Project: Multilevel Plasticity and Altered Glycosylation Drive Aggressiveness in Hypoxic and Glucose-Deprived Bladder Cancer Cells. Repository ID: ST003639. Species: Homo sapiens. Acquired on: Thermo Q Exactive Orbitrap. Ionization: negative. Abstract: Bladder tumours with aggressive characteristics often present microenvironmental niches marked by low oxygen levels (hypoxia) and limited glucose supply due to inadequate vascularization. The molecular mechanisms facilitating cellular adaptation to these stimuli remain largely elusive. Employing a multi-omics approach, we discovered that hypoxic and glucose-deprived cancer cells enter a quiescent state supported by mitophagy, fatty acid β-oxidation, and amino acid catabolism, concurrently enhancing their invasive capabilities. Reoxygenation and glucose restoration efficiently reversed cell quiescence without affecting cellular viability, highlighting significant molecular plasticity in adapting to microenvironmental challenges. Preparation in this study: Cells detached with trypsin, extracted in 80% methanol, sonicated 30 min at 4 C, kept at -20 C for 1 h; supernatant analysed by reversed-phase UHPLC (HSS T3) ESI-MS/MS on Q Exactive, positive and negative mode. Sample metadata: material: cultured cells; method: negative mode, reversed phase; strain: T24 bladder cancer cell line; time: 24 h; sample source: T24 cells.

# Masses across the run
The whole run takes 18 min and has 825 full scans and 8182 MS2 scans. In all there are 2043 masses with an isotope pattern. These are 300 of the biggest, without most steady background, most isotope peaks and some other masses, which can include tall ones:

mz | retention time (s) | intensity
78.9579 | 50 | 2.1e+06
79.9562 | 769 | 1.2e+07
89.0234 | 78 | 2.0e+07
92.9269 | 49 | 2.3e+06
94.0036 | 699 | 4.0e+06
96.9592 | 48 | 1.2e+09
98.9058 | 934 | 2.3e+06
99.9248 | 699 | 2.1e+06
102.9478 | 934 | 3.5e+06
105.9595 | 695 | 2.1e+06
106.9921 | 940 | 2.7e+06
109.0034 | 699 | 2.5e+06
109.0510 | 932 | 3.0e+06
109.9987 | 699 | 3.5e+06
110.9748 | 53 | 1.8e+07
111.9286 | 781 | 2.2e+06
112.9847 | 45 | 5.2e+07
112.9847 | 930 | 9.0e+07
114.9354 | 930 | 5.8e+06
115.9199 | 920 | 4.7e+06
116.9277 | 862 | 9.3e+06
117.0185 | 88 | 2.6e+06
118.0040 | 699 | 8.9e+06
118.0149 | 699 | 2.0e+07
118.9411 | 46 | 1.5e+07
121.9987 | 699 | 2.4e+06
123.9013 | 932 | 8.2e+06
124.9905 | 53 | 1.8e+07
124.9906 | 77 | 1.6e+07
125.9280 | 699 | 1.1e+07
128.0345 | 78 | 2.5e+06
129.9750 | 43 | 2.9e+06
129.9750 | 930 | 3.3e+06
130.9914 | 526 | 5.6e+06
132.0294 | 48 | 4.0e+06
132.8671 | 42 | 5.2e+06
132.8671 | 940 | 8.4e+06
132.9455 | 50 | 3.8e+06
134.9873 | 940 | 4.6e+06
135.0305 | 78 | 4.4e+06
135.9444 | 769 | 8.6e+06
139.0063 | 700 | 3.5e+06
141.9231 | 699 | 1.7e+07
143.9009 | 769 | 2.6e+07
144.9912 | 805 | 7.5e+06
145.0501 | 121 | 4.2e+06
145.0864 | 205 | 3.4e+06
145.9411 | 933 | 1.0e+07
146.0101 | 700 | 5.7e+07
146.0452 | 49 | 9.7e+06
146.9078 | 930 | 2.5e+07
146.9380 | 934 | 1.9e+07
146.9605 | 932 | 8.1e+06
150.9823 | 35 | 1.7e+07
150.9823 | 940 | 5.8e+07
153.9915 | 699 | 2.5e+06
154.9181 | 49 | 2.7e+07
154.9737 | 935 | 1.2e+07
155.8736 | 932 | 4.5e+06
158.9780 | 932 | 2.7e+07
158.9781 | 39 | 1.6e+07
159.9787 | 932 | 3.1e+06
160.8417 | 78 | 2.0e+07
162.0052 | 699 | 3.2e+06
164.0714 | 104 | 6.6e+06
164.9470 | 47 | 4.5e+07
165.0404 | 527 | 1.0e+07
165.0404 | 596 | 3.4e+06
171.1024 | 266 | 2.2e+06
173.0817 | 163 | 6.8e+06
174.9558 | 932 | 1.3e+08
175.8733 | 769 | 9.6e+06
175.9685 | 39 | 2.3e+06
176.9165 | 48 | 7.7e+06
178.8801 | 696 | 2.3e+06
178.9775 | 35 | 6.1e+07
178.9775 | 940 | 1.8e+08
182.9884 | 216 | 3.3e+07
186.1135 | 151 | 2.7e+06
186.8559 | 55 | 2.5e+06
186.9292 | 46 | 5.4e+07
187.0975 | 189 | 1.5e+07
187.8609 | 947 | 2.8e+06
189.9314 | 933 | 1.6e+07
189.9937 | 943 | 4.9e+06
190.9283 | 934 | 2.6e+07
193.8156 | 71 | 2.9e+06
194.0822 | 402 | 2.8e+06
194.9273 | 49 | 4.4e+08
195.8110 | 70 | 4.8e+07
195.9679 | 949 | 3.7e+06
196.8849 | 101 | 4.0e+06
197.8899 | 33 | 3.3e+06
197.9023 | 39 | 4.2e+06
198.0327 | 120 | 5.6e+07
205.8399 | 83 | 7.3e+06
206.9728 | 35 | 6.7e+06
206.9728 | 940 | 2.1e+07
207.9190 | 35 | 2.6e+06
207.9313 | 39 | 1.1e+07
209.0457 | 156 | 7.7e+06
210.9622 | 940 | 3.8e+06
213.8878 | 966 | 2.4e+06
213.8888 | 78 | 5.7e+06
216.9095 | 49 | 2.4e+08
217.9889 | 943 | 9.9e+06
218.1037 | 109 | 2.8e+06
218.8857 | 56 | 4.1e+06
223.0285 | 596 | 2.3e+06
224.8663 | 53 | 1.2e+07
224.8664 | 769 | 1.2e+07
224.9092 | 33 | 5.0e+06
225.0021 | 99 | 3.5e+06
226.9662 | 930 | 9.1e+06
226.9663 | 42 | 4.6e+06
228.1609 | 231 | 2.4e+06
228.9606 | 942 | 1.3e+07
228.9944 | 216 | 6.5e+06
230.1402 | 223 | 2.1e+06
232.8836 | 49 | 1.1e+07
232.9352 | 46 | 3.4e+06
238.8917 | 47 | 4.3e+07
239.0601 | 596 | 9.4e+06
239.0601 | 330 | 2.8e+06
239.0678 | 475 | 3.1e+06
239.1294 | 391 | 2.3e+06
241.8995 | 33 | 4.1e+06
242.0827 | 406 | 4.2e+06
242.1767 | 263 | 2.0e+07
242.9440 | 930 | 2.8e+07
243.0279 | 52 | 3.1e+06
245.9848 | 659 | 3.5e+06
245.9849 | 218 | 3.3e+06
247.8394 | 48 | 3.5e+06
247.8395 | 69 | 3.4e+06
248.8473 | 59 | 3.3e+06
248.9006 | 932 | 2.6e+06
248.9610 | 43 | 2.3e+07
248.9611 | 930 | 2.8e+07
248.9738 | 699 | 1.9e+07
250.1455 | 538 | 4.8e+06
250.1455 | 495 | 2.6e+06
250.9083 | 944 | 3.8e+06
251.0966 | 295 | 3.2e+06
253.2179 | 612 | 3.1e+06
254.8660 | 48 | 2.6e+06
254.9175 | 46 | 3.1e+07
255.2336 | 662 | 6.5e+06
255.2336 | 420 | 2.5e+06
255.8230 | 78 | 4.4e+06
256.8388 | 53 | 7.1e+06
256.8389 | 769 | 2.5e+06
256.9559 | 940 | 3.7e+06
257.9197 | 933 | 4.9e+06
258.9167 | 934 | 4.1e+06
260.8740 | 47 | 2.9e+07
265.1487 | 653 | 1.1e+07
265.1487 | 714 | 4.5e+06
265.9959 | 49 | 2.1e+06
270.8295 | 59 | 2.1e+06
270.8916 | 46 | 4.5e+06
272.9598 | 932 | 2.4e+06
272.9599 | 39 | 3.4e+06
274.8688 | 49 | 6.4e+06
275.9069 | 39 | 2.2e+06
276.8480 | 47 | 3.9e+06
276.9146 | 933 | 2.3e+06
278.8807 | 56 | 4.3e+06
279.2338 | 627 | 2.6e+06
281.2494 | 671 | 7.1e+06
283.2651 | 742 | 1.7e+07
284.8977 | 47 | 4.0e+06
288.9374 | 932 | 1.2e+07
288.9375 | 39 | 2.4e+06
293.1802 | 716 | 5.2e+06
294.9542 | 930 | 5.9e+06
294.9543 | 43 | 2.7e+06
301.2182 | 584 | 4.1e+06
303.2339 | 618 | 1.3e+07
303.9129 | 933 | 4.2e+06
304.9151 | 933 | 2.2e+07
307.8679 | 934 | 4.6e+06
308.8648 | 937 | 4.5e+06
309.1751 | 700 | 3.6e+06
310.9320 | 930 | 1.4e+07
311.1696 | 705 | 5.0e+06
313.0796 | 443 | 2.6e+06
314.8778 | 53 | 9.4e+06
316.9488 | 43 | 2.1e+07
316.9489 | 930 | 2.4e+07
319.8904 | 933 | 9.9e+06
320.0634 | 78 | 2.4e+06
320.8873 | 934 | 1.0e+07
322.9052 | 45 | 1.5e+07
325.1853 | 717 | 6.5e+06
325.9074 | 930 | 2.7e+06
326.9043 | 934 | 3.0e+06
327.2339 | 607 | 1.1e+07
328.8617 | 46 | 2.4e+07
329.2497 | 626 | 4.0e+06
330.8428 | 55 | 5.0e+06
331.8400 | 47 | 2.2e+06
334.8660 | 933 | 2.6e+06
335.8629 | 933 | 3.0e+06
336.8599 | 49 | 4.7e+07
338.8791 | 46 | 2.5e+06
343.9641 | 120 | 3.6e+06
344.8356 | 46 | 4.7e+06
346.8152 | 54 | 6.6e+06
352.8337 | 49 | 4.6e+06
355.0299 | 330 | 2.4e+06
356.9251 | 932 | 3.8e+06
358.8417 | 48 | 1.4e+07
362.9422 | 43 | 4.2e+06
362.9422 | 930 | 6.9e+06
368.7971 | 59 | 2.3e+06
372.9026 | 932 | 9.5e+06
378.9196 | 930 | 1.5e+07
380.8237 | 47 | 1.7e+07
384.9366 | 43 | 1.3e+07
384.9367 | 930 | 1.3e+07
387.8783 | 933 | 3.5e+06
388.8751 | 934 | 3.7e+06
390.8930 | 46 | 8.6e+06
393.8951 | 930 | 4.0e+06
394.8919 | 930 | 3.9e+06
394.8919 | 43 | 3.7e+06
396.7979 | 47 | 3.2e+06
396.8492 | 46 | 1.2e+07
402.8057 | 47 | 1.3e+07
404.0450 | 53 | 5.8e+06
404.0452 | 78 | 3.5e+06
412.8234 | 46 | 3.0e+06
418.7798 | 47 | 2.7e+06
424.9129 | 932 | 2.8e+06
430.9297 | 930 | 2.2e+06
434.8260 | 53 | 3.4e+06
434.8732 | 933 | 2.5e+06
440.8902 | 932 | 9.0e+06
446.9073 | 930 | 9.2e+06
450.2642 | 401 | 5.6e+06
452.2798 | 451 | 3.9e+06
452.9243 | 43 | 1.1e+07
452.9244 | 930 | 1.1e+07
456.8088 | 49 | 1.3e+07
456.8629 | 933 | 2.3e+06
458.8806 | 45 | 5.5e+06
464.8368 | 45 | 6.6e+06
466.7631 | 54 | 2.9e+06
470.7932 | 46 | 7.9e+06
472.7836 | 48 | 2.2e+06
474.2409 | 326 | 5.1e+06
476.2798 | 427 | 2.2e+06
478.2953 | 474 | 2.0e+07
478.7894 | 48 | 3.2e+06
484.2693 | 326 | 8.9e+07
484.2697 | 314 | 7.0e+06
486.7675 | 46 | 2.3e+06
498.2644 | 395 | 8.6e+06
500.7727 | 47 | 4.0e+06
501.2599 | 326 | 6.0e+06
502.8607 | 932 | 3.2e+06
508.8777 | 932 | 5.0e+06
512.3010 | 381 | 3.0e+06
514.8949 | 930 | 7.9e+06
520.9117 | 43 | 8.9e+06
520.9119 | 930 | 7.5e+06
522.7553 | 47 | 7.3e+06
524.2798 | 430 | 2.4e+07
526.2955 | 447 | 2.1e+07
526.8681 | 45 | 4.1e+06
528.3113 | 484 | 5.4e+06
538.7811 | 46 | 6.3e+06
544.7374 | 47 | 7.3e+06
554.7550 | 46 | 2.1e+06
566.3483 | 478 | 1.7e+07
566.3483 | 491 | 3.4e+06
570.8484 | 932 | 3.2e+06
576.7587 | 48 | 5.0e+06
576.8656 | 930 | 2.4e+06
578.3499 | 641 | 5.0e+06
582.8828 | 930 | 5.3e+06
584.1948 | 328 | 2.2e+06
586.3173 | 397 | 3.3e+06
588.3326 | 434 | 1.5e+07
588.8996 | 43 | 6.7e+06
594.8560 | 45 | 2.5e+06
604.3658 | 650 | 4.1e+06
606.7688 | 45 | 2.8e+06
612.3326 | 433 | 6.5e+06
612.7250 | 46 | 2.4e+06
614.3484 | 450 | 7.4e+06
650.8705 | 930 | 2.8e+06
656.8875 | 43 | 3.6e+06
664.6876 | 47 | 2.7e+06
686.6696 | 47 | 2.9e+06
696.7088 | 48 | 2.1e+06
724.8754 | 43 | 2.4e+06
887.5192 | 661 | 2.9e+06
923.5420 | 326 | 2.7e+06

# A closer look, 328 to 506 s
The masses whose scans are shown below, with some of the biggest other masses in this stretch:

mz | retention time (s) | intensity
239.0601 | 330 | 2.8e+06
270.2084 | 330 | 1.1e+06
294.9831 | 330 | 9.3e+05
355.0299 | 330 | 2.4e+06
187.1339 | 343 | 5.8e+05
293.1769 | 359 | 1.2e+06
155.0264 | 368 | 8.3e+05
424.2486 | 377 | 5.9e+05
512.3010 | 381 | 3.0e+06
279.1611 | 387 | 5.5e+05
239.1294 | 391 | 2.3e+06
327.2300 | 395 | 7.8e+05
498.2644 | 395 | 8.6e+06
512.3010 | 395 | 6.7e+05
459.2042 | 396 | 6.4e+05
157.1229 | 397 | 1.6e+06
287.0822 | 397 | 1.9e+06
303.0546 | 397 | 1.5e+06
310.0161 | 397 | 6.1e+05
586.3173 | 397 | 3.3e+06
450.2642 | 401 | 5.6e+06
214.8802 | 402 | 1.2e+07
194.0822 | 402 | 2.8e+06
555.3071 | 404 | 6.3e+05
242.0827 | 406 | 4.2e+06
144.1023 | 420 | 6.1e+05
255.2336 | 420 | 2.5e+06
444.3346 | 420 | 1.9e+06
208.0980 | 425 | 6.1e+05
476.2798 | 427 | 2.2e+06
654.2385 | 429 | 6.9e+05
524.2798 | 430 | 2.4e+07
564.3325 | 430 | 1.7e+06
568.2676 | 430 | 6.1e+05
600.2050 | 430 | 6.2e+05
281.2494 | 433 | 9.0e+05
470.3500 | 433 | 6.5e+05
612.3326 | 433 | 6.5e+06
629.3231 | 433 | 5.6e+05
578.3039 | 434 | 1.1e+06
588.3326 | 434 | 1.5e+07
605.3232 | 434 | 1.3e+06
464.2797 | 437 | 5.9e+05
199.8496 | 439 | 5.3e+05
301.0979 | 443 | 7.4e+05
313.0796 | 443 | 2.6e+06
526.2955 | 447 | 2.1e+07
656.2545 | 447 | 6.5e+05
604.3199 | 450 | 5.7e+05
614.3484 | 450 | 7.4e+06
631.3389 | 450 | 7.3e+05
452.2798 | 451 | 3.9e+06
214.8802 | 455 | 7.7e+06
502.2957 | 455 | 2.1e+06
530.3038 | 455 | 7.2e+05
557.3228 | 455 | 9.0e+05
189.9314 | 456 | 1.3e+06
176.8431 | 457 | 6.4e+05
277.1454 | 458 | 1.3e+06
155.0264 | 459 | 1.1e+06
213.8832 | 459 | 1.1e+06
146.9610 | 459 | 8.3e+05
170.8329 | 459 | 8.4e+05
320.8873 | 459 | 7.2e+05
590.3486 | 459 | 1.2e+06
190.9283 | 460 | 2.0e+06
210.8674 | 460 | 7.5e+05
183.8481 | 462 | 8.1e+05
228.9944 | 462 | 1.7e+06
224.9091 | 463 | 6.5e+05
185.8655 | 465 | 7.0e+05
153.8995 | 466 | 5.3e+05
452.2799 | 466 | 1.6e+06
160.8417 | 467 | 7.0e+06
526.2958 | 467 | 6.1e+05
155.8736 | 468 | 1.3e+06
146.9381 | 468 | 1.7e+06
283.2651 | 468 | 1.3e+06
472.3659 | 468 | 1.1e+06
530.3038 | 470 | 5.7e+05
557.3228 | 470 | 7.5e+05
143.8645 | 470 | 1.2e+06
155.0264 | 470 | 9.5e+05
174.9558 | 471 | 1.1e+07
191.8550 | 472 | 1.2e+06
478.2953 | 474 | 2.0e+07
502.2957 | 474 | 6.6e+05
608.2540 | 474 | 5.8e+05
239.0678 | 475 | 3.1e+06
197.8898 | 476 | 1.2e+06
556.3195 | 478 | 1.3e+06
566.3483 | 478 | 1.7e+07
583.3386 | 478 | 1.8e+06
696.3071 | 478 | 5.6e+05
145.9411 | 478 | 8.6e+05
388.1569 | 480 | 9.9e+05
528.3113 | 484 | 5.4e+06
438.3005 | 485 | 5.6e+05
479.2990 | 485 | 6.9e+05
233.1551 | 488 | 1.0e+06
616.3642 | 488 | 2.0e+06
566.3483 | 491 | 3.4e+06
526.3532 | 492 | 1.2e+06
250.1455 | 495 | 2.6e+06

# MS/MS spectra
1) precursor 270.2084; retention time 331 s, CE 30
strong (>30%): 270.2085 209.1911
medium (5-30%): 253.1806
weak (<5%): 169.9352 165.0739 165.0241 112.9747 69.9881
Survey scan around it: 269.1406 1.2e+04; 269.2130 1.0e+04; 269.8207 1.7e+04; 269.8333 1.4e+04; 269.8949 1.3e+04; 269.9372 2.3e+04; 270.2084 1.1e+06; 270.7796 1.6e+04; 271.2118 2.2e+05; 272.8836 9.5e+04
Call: C15H28NO3-; most likely C15H29NO3 as [M-H]-. No structure assigned. A better scan would help confirm this. (p = 0.92).
Assigned peaks: 209.1911: C14H25O-; 253.1806: C15H25O3-; 270.2085: C15H28NO3- (precursor)
Possible structures for C15H29NO3 [M-H]- (probability): 15-amino-15-oxopentadecanoic acid, NC(=O)CCCCCCCCCCCCCC(=O)O (in silico), p=0.18; other, p=0.82

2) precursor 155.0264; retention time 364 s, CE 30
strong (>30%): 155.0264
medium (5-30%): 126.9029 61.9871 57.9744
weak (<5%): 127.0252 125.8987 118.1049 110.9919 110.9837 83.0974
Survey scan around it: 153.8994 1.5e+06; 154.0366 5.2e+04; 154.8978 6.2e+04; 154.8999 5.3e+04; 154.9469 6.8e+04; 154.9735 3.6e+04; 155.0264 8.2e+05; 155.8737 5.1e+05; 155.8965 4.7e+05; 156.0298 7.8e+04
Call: Reads as inorganic or metal-containing ion. (p = 0.80)

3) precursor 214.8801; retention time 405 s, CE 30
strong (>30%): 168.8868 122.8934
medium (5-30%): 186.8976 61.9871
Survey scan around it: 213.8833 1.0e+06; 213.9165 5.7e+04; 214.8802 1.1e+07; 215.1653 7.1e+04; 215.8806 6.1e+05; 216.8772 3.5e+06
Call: Reads as inorganic or metal-containing ion. (p = 0.80)

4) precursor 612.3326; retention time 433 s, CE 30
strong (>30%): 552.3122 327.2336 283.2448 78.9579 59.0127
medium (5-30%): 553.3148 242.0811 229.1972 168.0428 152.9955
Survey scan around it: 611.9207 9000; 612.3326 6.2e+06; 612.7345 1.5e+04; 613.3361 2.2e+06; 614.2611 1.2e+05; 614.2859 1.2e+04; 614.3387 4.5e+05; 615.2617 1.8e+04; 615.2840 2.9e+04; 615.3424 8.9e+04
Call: Composition C31H51NO9P-; not identified further. (p = 0.99). Likely class: Glycerophospholipids.
Assigned peaks: 152.9955: C3H6O5P-; 168.0428: C8H8O4-•; 229.1972: C17H25-; 242.0811: C7H17NO6P-; 283.2448: C21H31-; 327.2336: C22H31O2-; 552.3122: C29H47NO7P-

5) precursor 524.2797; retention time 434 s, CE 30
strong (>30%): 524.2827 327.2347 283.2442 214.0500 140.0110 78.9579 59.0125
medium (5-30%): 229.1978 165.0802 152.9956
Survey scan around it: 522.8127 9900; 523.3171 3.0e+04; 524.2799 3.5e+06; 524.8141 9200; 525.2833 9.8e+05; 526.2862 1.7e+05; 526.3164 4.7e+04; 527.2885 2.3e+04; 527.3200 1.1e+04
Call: Level 3: LPE 22:6 | C27H44NO7P | [M-H]-.
Assigned peaks: 152.9956: C3H6O5P-; 165.0802: C9H11NO2-•; 214.0500: C5H13NO6P-; 229.1978: C17H25-; 283.2442: C21H31-; 327.2347: C22H31O2-; 524.2827: C27H43NO7P- (precursor)

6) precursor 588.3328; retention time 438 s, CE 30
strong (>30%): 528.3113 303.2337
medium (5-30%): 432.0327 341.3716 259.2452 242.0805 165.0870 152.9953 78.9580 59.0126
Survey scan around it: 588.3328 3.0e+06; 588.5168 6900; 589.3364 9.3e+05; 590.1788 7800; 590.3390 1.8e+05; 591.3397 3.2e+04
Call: Fragments are those of a lysophosphatidylcholine. Mass fits LPC 20:4, C28H50NO7P, as [M+HCOO]-.
Assigned peaks: 242.0805: C7H17NO6P-; 259.2452: C19H31-; 303.2337: C20H31O2-; 528.3113: C27H47NO7P-

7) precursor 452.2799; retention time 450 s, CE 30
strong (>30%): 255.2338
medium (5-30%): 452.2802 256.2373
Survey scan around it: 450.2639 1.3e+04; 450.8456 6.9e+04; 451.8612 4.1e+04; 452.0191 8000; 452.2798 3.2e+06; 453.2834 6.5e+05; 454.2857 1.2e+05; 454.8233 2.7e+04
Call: [M-H]- of LPE 16:0, C21H44NO7P (rule-based lipid annotation). The spectrum gives chain length, not branching or attachment site.
Assigned peaks: 255.2338: C16H31O2-; 452.2802: C21H43NO7P- (precursor)

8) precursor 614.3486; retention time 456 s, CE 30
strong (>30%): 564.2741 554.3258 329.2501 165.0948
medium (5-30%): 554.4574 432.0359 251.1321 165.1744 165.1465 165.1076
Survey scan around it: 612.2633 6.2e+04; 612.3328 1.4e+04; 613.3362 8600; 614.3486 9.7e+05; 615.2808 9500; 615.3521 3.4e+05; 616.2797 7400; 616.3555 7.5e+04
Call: lysophosphatidylcholine; LPC 22:5; C30H52NO7P; [M+HCOO]-.
Assigned peaks: 251.1321: C17H17NO-•; 329.2501: C22H33O2-; 554.3258: C29H49NO7P-

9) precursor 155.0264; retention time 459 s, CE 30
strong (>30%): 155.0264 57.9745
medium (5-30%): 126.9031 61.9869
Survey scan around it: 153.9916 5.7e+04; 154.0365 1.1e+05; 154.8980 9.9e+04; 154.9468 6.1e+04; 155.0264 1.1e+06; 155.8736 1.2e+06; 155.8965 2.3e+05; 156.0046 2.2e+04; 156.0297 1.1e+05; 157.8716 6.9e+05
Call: Reads as inorganic or metal-containing ion. (p = 0.80)

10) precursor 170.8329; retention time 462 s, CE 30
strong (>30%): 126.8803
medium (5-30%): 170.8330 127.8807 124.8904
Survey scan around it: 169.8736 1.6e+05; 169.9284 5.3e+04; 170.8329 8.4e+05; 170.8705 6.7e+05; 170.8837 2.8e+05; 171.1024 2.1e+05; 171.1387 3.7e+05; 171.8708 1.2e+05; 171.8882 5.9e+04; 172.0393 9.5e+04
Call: Reads as inorganic or metal-containing ion. (p = 0.80) The spectrum may be mixed.

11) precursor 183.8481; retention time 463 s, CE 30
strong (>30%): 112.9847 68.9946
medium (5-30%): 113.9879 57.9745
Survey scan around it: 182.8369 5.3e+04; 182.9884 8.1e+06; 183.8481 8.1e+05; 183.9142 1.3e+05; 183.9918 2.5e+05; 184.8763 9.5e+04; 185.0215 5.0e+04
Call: Reads as inorganic or metal-containing ion. (p = 0.80)

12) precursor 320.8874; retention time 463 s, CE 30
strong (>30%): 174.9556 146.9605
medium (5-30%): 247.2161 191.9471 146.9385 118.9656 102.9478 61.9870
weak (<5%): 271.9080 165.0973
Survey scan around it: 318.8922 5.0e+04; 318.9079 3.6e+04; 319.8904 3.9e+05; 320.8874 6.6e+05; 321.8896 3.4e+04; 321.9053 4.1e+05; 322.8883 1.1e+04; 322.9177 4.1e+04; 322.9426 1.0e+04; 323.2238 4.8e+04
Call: Reads as inorganic or metal-containing ion. (p = 0.80)

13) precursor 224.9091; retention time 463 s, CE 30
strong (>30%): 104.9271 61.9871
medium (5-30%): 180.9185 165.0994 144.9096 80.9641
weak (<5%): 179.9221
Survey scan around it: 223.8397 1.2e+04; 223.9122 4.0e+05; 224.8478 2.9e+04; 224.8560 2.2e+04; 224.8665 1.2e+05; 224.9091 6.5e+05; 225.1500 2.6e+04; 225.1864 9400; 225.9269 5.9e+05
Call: Reads as inorganic or metal-containing ion. (p = 0.80)

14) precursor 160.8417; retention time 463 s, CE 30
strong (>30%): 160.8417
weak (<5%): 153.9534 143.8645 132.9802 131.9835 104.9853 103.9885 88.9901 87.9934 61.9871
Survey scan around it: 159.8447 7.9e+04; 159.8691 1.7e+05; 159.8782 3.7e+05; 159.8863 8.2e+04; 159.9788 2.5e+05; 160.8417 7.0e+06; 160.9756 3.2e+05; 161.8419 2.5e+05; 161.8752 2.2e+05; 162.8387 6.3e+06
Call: Reads as inorganic or metal-containing ion. (p = 0.80)

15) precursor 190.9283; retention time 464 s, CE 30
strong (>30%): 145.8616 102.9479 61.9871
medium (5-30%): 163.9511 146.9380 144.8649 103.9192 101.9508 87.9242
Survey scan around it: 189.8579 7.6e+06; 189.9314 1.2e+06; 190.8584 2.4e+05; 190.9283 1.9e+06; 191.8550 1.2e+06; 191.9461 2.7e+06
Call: Reads as inorganic or metal-containing ion. (p = 0.80)

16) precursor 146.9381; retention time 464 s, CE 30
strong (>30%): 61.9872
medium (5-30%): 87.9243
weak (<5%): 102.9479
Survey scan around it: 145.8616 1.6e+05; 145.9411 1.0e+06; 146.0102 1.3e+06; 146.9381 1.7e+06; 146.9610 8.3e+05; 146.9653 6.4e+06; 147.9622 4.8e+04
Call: Reads as inorganic or metal-containing ion. A better scan would help confirm this. (p = 0.76) The spectrum may be mixed.

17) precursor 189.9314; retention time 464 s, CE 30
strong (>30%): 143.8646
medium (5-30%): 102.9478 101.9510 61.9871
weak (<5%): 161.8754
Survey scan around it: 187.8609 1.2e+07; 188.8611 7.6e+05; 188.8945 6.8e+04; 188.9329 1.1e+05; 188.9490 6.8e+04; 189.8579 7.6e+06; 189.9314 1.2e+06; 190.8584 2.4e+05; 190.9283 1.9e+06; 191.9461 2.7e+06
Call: Reads as inorganic or metal-containing ion. (p = 0.80) The spectrum may be mixed.

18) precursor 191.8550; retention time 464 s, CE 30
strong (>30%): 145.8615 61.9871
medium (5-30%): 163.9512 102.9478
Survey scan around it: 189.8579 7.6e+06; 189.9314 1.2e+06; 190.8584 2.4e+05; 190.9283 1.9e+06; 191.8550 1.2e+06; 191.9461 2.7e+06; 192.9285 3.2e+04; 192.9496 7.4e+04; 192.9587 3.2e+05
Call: Reads as inorganic or metal-containing ion. (p = 0.80) The spectrum may be mixed.

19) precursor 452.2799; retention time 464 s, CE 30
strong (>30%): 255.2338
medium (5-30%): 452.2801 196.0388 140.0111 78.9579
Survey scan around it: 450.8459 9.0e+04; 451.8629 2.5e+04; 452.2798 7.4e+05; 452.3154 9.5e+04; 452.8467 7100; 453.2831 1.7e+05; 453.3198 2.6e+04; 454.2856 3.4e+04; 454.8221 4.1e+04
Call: lysophosphatidylethanolamine; LPE 16:0; C21H44NO7P; [M-H]-. The spectrum gives chain length, not branching or attachment site.
Assigned peaks: 196.0388: C5H11NO5P-; 255.2338: C16H31O2-; 452.2801: C21H43NO7P- (precursor)

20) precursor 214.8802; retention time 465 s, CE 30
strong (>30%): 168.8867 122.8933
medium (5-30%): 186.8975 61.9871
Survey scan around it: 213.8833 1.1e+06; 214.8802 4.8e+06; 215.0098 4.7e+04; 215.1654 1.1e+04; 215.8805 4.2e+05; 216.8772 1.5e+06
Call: Reads as inorganic or metal-containing ion. (p = 0.80)

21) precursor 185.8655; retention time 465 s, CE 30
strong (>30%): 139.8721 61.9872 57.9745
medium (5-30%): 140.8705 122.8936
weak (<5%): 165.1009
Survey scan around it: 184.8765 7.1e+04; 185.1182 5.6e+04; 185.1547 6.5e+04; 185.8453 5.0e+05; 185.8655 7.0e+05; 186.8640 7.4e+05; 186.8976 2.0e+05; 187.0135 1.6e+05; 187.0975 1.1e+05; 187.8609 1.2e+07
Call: Reads as inorganic or metal-containing ion. (p = 0.80)

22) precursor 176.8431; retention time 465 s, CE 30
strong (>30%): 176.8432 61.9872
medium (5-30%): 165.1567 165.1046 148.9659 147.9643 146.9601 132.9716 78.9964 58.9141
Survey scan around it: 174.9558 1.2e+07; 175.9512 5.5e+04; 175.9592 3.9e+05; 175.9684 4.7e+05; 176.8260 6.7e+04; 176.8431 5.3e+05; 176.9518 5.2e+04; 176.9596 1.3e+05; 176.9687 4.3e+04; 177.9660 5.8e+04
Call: Reads as inorganic or metal-containing ion. (p = 0.80)

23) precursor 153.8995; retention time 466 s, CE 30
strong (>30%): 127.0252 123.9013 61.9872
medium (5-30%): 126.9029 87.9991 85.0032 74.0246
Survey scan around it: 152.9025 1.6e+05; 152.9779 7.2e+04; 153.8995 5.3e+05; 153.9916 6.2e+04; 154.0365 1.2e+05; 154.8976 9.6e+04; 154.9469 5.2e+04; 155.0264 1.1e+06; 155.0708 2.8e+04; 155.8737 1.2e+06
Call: Reads as inorganic or metal-containing ion. (p = 0.80)

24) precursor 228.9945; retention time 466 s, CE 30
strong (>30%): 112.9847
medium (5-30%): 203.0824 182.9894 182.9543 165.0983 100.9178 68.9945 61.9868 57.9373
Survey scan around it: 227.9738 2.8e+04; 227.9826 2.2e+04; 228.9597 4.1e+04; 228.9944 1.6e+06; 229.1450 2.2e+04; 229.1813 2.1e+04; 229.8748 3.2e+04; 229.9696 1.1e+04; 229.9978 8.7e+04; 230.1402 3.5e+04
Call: Composition C4H3F6O4-; not identified further.

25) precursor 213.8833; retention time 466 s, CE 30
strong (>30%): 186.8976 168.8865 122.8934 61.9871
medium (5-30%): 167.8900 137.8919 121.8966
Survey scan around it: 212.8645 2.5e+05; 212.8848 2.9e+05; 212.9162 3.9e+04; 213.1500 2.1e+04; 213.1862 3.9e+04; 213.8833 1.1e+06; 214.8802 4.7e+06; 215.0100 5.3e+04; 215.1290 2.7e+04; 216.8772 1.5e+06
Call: Reads as inorganic or metal-containing ion. (p = 0.80)

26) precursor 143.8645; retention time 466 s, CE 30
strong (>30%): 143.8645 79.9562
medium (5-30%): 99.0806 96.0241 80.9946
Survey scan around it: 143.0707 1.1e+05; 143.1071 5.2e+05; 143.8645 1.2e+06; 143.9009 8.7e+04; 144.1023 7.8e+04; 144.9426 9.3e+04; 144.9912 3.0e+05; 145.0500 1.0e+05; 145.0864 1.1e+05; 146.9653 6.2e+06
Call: Reads as inorganic or metal-containing ion. A better scan would help confirm this. (p = 0.78)

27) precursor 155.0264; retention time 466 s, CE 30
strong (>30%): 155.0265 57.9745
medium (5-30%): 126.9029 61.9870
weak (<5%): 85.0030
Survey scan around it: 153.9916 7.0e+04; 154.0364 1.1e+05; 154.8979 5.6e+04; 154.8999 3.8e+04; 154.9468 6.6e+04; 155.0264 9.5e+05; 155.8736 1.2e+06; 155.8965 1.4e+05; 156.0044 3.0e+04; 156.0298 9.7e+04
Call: Reads as inorganic or metal-containing ion. (p = 0.80)

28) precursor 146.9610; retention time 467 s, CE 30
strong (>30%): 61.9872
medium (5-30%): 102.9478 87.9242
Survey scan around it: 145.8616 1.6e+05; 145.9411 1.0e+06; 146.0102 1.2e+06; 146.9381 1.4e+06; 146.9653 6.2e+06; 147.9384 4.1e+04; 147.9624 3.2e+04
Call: Reads as inorganic or metal-containing ion. (p = 0.80) The spectrum may be mixed.

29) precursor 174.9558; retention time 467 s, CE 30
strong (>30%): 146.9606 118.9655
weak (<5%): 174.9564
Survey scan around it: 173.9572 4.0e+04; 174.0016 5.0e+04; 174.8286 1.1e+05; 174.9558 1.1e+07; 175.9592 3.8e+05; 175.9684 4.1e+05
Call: Reads as inorganic or metal-containing ion. (p = 0.80)

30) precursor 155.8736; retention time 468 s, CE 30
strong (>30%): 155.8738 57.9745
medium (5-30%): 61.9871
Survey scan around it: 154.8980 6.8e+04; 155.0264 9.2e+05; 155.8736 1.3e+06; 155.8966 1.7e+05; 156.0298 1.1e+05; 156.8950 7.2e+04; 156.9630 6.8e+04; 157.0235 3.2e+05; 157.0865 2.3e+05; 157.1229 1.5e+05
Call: Reads as inorganic or metal-containing ion. (p = 0.80)

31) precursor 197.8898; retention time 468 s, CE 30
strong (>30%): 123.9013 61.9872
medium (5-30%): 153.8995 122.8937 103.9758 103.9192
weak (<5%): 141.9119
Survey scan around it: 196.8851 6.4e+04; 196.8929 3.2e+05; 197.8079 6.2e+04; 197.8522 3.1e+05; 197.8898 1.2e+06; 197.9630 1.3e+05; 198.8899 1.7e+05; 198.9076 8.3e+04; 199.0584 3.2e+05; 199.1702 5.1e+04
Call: Reads as inorganic or metal-containing ion. (p = 0.80)

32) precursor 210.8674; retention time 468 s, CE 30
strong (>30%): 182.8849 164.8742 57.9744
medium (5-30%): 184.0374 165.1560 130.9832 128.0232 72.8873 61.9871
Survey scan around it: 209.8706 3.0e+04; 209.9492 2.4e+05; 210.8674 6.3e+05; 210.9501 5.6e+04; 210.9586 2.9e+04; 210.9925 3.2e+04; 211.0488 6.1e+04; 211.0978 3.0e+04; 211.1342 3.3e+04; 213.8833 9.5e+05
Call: Reads as inorganic or metal-containing ion. (p = 0.80)

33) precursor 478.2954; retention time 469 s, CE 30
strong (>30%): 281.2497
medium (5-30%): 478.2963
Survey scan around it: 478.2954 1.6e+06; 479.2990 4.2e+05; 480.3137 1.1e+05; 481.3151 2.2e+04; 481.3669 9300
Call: [M-H]- of LPE 18:1, C23H46NO7P (rule-based lipid annotation).
Assigned peaks: 281.2497: C18H33O2-; 478.2963: C23H45NO7P- (precursor)

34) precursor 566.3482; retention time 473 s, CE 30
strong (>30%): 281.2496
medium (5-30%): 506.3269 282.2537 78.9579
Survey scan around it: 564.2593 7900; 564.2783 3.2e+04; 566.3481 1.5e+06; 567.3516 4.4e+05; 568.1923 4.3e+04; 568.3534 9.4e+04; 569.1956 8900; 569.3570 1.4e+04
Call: Fragments are those of a lysophosphatidylcholine. Mass fits LPC 18:1, C26H52NO7P, as [M+HCOO]-.
Assigned peaks: 281.2496: C18H33O2-; 506.3269: C25H49NO7P-

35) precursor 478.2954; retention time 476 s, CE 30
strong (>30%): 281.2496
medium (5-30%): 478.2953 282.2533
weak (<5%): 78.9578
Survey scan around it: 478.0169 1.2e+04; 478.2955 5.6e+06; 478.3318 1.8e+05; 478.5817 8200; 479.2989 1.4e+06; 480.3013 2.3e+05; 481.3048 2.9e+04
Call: lysophosphatidylethanolamine; LPE 18:1; C23H46NO7P; [M-H]-.
Assigned peaks: 281.2496: C18H33O2-; 478.2953: C23H45NO7P- (precursor)

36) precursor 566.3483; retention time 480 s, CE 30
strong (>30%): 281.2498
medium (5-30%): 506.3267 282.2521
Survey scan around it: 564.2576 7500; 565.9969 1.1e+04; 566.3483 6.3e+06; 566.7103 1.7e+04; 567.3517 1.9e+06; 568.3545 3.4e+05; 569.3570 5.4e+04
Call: [M+HCOO]- of LPC 18:1, C26H52NO7P (rule-based lipid annotation).
Assigned peaks: 281.2498: C18H33O2-; 506.3267: C25H49NO7P-

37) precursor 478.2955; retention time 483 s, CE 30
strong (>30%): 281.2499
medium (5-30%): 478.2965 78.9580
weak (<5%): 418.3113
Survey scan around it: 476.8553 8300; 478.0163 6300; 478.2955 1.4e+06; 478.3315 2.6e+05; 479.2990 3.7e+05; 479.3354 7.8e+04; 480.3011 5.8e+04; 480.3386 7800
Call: lysophosphatidylethanolamine; LPE 18:1; C23H46NO7P; [M-H]-. The chain is known only by its carbons and double bonds.
Assigned peaks: 281.2499: C18H33O2-; 478.2965: C23H45NO7P- (precursor)

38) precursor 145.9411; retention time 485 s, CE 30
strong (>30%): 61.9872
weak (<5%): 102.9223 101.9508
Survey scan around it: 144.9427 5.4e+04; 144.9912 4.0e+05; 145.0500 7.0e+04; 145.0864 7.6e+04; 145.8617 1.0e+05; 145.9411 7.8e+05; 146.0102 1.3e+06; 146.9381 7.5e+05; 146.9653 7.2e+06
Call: Reads as inorganic or metal-containing ion. (p = 0.80) The spectrum may be mixed.

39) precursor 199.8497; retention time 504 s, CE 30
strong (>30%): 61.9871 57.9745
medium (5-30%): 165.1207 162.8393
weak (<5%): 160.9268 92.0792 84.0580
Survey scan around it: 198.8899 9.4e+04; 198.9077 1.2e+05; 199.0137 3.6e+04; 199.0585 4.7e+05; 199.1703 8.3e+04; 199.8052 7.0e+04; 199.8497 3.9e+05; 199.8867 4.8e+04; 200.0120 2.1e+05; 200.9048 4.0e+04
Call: Reads as inorganic or metal-containing ion. (p = 0.80) The spectrum may be mixed.

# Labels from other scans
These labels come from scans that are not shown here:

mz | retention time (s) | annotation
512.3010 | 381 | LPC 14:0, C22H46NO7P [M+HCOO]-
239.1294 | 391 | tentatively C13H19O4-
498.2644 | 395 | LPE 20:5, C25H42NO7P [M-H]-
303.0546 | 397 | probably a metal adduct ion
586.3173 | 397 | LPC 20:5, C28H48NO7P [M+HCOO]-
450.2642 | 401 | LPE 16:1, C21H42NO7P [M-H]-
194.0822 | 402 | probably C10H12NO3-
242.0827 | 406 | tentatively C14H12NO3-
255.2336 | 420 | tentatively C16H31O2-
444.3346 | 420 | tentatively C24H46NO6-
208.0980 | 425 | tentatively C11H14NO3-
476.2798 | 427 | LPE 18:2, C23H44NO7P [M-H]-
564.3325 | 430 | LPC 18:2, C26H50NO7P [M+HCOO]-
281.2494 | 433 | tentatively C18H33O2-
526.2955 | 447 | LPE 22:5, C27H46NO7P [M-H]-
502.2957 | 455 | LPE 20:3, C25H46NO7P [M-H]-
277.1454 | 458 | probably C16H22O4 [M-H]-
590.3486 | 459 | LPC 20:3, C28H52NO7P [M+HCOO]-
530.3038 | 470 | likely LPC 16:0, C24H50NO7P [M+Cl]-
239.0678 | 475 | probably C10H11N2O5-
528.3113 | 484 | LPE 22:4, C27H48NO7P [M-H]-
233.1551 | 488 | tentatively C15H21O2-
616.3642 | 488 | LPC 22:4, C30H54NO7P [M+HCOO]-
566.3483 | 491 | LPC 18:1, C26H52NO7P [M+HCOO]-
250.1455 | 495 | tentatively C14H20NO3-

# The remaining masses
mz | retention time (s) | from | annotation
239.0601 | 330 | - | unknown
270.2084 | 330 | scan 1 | probably C15H29NO3 [M-H]-
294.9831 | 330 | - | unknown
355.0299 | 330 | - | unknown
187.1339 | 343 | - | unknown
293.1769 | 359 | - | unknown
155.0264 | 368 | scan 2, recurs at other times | probably an inorganic or metal-containing ion (perhaps background, or a peak's tail)
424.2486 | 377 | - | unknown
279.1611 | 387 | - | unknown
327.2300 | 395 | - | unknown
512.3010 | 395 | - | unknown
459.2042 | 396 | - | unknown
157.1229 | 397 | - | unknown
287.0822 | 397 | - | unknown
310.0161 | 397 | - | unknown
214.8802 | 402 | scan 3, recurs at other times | probably an inorganic or metal-containing ion (perhaps background, or a peak's tail)
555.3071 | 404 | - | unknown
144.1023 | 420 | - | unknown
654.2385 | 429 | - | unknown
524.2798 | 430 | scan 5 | LPE 22:6, C27H44NO7P [M-H]-
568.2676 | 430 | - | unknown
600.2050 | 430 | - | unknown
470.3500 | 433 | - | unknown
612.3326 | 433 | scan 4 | C31H51NO9P-
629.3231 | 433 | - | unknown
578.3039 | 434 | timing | probably [M+Cl]- of the molecule that gives 588.3326 (LPC 20:4)
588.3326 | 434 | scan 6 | LPC 20:4, C28H50NO7P [M+HCOO]-
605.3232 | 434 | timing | probably [M+NO3]- of the molecule that gives 588.3326 (LPC 20:4)
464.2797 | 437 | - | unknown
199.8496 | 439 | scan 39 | probably an inorganic or metal-containing ion
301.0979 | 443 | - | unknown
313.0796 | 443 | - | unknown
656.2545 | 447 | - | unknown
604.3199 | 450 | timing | probably [M+Cl]- of the molecule that gives 614.3484 (LPC 22:5)
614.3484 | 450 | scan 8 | LPC 22:5, C30H52NO7P [M+HCOO]-
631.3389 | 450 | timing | probably [M+NO3]- of the molecule that gives 614.3484 (LPC 22:5)
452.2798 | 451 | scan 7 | LPE 16:0, C21H44NO7P [M-H]-
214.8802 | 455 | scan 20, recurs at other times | probably an inorganic or metal-containing ion (perhaps background, or a peak's tail)
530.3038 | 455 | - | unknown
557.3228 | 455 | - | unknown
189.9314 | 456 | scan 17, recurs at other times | probably an inorganic or metal-containing ion (perhaps background, or a peak's tail)
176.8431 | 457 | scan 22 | probably an inorganic or metal-containing ion
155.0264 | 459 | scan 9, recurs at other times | probably an inorganic or metal-containing ion (perhaps background, or a peak's tail)
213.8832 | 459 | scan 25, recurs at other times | probably an inorganic or metal-containing ion (perhaps background, or a peak's tail)
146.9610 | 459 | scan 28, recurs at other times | probably an inorganic or metal-containing ion (perhaps background, or a peak's tail)
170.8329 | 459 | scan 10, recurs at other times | probably an inorganic or metal-containing ion (perhaps background, or a peak's tail)
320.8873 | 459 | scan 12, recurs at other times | probably an inorganic or metal-containing ion (perhaps background, or a peak's tail)
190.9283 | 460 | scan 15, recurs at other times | probably an inorganic or metal-containing ion (perhaps background, or a peak's tail)
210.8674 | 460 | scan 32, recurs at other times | probably an inorganic or metal-containing ion (perhaps background, or a peak's tail)
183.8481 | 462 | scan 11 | probably an inorganic or metal-containing ion
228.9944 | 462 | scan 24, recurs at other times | probably C4H3F6O4- (perhaps background, or a peak's tail)
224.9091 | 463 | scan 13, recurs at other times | probably an inorganic or metal-containing ion (perhaps background, or a peak's tail)
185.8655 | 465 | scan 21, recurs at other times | probably an inorganic or metal-containing ion (perhaps background, or a peak's tail)
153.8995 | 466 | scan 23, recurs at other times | probably an inorganic or metal-containing ion (perhaps background, or a peak's tail)
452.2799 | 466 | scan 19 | LPE 16:0, C21H44NO7P [M-H]-
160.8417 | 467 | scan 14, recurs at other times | probably an inorganic or metal-containing ion (perhaps background, or a peak's tail)
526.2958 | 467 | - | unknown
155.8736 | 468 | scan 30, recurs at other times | probably an inorganic or metal-containing ion (perhaps background, or a peak's tail)
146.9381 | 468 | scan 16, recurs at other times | probably an inorganic or metal-containing ion (perhaps background, or a peak's tail)
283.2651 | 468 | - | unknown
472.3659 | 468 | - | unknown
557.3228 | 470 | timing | probably [M+NO3]- of the molecule that gives 530.3038 (likely LPC 16:0)
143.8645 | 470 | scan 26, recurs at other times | probably an inorganic or metal-containing ion (perhaps background, or a peak's tail)
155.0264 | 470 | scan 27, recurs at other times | probably an inorganic or metal-containing ion (perhaps background, or a peak's tail)
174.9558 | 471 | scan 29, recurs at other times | probably an inorganic or metal-containing ion (perhaps background, or a peak's tail)
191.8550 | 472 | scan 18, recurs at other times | probably an inorganic or metal-containing ion (perhaps background, or a peak's tail)
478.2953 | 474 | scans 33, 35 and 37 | LPE 18:1, C23H46NO7P [M-H]-
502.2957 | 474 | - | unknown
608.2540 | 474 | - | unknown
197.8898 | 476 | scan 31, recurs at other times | probably an inorganic or metal-containing ion (perhaps background, or a peak's tail)
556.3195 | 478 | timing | probably [M+Cl]- of the molecule that gives 566.3483 (LPC 18:1)
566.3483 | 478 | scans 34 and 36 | LPC 18:1, C26H52NO7P [M+HCOO]-
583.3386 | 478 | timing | probably [M+NO3]- of the molecule that gives 566.3483 (LPC 18:1)
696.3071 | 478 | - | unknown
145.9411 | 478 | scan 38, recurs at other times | probably an inorganic or metal-containing ion (perhaps background, or a peak's tail)
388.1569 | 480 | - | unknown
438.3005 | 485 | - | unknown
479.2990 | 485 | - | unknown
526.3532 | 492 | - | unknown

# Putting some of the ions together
- At 434 s, 3 masses probably come from one molecule, LPC 20:4 (C28H50NO7P): 588.3326 [M+HCOO]-, 578.3039 [M+Cl]- and 605.3232 [M+NO3]-.
- At 450 s, 3 masses probably come from one molecule, LPC 22:5 (C30H52NO7P): 614.3484 [M+HCOO]-, 604.3199 [M+Cl]- and 631.3389 [M+NO3]-.
- At 470 s, 2 masses probably come from one molecule, likely LPC 16:0 (C24H50NO7P): 530.3038 [M+Cl]- and 557.3228 [M+NO3]-.
- At 478 s, 3 masses probably come from one molecule, LPC 18:1 (C26H52NO7P): 566.3483 [M+HCOO]-, 556.3195 [M+Cl]- and 583.3386 [M+NO3]-.